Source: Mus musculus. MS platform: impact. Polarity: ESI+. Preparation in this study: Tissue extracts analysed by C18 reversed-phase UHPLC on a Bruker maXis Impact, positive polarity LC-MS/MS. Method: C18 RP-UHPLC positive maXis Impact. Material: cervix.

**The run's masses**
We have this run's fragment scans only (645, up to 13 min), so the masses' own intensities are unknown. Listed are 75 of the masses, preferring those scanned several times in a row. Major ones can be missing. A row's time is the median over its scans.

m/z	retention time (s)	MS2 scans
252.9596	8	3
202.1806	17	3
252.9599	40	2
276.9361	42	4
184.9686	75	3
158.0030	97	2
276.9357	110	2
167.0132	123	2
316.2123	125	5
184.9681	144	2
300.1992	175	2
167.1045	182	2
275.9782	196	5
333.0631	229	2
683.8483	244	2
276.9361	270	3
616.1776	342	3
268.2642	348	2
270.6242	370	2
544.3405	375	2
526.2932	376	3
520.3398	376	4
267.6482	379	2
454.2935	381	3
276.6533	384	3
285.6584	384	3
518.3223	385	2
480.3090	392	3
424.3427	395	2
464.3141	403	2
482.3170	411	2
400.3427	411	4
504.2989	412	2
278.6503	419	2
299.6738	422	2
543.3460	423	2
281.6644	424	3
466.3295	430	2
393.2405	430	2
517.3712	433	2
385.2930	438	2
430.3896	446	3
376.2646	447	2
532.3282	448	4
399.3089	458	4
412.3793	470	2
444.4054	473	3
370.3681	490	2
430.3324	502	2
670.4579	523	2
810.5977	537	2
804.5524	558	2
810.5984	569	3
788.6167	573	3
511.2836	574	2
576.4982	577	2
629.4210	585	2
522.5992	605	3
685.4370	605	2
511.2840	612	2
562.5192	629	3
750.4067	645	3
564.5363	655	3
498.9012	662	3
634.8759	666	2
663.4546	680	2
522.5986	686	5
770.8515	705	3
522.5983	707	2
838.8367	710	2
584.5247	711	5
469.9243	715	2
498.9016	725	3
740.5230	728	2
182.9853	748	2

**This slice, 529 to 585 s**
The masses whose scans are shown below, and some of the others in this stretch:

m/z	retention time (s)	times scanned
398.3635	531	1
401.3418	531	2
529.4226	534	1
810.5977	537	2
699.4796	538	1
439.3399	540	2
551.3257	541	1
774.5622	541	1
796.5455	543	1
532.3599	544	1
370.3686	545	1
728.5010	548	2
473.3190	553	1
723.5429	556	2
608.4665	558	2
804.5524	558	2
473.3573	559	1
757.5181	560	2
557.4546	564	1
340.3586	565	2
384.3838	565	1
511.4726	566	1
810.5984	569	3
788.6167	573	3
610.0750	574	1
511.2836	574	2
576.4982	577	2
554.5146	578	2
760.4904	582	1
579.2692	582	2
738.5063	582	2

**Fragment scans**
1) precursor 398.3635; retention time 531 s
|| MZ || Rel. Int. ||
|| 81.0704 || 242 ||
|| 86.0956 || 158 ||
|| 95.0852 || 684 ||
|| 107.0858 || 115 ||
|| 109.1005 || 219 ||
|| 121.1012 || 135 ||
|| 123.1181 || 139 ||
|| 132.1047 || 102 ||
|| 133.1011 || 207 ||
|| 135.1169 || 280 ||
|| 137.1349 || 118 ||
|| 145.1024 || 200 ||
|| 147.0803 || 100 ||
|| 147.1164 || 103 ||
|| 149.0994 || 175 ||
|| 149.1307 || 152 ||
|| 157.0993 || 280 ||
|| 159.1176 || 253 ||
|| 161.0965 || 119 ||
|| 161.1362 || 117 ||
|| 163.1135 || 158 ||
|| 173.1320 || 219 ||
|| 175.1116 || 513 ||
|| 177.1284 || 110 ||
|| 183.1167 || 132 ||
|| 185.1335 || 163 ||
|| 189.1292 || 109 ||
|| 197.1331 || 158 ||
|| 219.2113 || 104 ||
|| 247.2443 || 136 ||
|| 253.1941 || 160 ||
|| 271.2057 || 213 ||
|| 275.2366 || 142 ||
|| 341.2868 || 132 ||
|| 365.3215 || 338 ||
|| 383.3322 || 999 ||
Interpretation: By mass alone: 173.1320 C13H17+, 159.1176 C12H15+, 147.1164 C11H15+, 135.1169 C10H15+, 133.1011 C10H13+, 121.1012 C9H13+, 107.0858 C8H11+, 95.0852 C7H11+, 81.0704 C6H9+. No formula scored well. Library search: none.

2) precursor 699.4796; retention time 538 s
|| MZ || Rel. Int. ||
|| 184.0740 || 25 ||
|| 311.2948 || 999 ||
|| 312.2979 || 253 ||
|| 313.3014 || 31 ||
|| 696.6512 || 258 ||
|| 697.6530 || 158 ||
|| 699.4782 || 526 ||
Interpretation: Ion formula probably C38H69NO8P+. What was isolated is the M+1 isotope of that ion. Confidence 0.56.

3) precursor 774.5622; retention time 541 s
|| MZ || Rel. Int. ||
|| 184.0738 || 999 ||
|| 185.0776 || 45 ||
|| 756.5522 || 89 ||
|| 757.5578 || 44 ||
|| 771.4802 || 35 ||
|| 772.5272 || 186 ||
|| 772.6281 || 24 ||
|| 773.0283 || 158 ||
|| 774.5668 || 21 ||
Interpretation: Likely formula C42H80NO9P ([M+H]+, ion C42H81NO9P+). Confidence 0.82. Class: Glycerophospholipids. A better scan would help confirm this.
Annotated peaks:
- 184.0738: C5H15NO4P+
- 756.5522: C42H79NO8P+
- 774.5668: precursor

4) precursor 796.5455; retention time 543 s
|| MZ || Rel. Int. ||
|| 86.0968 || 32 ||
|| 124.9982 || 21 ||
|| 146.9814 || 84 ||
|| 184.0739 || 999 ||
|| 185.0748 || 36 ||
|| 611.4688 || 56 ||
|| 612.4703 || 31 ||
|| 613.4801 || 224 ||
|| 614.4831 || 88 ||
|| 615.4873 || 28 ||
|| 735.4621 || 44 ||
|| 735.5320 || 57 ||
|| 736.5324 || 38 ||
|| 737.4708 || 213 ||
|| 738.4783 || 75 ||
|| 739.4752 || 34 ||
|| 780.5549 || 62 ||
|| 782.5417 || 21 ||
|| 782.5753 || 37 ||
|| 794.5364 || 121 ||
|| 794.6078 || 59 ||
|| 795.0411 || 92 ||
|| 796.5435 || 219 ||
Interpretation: Elutes with scan 3, and together they fit one molecule, C42H80NO9P, as [M+H]+ there and [M+Na]+ here. That would make the ion C42H80NNaO9P+.
Annotated peaks:
- 146.9814: C2H5NaO4P+
- 611.4688: C39H63O5+
- 735.5320: C41H77NaO7P+
- 737.4708: C39H71NaO9P+
- 796.5435: precursor

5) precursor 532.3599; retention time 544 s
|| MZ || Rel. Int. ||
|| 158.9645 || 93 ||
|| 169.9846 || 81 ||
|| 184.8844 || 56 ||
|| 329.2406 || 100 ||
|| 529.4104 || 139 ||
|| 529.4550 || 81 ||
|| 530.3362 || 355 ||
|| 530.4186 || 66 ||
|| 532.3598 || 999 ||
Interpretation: Ion formula probably C29H51NNaO6+. A better scan would help confirm this.

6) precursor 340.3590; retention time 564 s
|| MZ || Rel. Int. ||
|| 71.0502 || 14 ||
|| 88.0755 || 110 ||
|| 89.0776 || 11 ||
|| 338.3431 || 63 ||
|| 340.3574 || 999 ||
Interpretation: Ion formula probably C22H46NO+. A better scan would help confirm this. Confidence 0.86.
Chance of each structure for C22H45NO [M+H]+:
- Docosanamide, CCCCCCCCCCCCCCCCCCCCCC(N)=O (4%)
- 4-octadecylmorpholine, CCCCCCCCCCCCCCCCCCN1CCOCC1 (3%)
- N-octadecylbutanamide, CCCCCCCCCCCCCCCCCCNC(=O)CCC (3%)
- other (90%)
Annotated peaks:
- 71.0502: C4H7O+
- 88.0755: C4H10NO+
- 340.3574: precursor

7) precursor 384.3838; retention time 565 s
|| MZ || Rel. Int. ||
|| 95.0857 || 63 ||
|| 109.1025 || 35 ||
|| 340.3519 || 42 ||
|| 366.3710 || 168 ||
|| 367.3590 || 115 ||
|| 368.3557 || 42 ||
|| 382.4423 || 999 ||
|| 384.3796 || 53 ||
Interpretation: Composition C24H50NO2+; not identified further. Some main peaks are unassigned, so the spectrum may be mixed.

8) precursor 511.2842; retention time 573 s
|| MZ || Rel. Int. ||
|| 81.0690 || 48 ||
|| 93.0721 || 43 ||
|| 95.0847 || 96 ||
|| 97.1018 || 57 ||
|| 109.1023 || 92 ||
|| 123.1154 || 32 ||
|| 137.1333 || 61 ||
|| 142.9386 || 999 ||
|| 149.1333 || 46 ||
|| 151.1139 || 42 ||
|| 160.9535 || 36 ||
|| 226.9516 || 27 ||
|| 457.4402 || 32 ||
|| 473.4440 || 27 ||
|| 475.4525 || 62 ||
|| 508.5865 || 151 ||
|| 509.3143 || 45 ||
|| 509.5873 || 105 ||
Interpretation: By mass alone: 137.1333 C10H17+, 97.1018 C7H13+. No formula scored well. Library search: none.

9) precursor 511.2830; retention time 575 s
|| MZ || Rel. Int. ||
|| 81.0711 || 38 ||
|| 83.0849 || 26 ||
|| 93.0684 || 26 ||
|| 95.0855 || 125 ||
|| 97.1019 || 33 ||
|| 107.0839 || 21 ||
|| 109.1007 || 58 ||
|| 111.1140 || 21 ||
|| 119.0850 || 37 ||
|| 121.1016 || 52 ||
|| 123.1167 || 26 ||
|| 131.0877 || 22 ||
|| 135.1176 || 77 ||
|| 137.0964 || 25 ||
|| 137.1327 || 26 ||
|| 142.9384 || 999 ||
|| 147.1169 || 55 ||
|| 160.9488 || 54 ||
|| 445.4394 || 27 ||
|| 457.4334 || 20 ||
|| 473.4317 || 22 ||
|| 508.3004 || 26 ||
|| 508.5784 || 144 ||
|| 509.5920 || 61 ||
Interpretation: By mass alone: 147.1169 C11H15+, 135.1176 C10H15+, 121.1016 C9H13+, 109.1007 C8H13+, 95.0855 C7H11+. No formula scored well. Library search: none.

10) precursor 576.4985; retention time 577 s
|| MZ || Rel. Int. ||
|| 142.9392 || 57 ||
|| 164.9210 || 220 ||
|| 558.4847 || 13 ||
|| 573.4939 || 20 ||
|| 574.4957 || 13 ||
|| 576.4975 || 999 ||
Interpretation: Composition C34H67NNaO4+; not identified further. Another ion of the same compound would help confirm this.

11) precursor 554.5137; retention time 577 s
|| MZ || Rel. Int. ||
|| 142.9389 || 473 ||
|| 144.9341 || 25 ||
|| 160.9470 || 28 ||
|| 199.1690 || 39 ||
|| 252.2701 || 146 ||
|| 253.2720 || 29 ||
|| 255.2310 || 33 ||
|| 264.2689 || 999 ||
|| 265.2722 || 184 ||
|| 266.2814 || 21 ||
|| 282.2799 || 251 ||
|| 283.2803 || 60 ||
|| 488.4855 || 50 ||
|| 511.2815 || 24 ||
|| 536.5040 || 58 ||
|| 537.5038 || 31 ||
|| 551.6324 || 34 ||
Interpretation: Tentatively the lipid Cer 34:1;O3 (C34H67NO4, [M+H]+). Confidence 0.53.
Annotated peaks:
- 264.2689: C18H34N+
- 282.2799: C18H36NO+
- 536.5040: C34H66NO3+

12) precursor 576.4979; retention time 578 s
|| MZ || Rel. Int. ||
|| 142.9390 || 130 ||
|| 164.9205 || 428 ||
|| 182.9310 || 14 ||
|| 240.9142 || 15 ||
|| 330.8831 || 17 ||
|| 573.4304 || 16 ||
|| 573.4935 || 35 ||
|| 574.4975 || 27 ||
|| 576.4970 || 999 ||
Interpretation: Comes out with scan 11, and together they fit one molecule, C34H67NO4, as [M+H]+ there and [M+Na]+ here. That would make the ion C34H67NNaO4+.

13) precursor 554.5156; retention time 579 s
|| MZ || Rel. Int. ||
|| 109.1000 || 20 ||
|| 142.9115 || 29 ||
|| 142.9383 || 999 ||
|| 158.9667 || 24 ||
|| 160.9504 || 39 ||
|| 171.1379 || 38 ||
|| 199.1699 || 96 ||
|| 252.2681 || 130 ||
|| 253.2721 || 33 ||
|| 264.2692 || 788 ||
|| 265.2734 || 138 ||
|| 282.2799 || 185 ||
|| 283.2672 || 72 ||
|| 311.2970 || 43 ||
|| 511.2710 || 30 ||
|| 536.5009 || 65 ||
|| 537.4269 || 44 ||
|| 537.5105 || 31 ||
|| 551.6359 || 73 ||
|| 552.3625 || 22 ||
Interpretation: Composition C34H68NO4+; not identified further. Some main peaks are unassigned, so the spectrum may be mixed.

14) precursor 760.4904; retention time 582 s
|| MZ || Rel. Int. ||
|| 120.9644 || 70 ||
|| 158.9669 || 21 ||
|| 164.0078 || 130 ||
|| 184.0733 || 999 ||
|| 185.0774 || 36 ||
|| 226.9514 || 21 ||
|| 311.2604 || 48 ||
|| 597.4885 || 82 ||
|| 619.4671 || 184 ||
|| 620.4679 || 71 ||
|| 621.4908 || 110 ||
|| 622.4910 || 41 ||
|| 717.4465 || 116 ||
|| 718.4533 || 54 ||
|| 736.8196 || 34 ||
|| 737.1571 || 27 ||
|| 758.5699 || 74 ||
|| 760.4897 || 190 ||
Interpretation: Composition C41H72NNaO8P+; not identified further. Confidence 0.98. Class: Glycerophospholipids.
Annotated peaks:
- 164.0078: C2H8NNaO4P+
- 621.4908: C37H68NO4P+•
- 717.4465: C39H67NaO8P+
- 760.4897: precursor

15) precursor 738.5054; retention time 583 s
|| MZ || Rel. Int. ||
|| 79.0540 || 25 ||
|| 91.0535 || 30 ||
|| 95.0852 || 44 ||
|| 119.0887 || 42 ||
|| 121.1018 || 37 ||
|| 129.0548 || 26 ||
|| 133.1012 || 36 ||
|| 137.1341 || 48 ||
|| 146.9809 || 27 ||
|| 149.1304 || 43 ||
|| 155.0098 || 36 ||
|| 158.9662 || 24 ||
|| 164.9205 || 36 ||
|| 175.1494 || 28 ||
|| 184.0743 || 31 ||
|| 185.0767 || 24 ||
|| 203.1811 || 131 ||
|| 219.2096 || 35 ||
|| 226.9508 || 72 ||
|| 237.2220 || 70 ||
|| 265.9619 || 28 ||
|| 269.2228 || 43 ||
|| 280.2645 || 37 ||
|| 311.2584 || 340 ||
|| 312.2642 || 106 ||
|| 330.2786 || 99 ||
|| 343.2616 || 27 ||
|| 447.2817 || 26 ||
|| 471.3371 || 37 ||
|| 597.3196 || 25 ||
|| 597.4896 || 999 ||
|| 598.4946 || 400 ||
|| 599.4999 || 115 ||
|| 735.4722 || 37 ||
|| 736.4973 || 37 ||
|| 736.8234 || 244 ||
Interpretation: Likely formula C41H72NO8P ([M+H]+, ion C41H73NO8P+). Confidence 0.96. Class: Glycerophospholipids.
Annotated peaks:
- 95.0852: C7H11+
- 237.2220: C16H29O+
- 311.2584: C19H35O3+
- 330.2786: C22H36NO+
- 597.4896: C39H65O4+

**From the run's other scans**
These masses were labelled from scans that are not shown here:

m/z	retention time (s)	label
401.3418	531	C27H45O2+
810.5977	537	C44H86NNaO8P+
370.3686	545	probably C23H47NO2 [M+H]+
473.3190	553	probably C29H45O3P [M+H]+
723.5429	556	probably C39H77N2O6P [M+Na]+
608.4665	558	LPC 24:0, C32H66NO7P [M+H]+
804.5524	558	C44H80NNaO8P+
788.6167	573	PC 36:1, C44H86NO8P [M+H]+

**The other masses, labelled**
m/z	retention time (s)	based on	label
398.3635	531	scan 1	unlabelled
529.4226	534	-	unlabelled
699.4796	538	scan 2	perhaps an isotope peak of C38H69NO8P+
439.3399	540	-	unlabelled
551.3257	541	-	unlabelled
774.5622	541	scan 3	probably C42H80NO9P [M+H]+
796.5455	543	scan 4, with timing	probably [M+Na]+ of the molecule that gives 774.5622 (C42H80NO9P)
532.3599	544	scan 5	tentatively C29H51NNaO6+
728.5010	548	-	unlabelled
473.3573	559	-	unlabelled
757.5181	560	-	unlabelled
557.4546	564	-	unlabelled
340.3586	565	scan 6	tentatively C22H46NO+
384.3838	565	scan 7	probably C24H50NO2+ (the spectrum may be mixed)
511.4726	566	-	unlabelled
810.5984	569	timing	probably [M+Na]+ of the molecule that gives 788.6167 (PC 36:1)
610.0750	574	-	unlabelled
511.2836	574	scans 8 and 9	unlabelled
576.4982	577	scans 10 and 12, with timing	probably [M+Na]+ of the molecule that gives 554.5146 (tentatively Cer 34:1;O3)
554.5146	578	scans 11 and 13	tentatively Cer 34:1;O3, C34H67NO4 [M+H]+
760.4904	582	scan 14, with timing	probably [M+Na]+ of the molecule that gives 738.5063 (C41H72NO8P)
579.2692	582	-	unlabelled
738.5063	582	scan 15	probably C41H72NO8P [M+H]+

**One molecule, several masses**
- At 541 s, 2 masses probably come from one molecule, C42H80NO9P: 774.5622 [M+H]+ and 796.5455 [M+Na]+.
- At 573 s, 2 masses probably come from one molecule, PC 36:1 (C44H86NO8P): 788.6167 [M+H]+ and 810.5984 [M+Na]+.
- At 578 s, 2 masses probably come from one molecule, tentatively Cer 34:1;O3 (C34H67NO4): 554.5146 [M+H]+ and 576.4982 [M+Na]+.
- At 582 s, 2 masses probably come from one molecule, C41H72NO8P: 738.5063 [M+H]+ and 760.4904 [M+Na]+.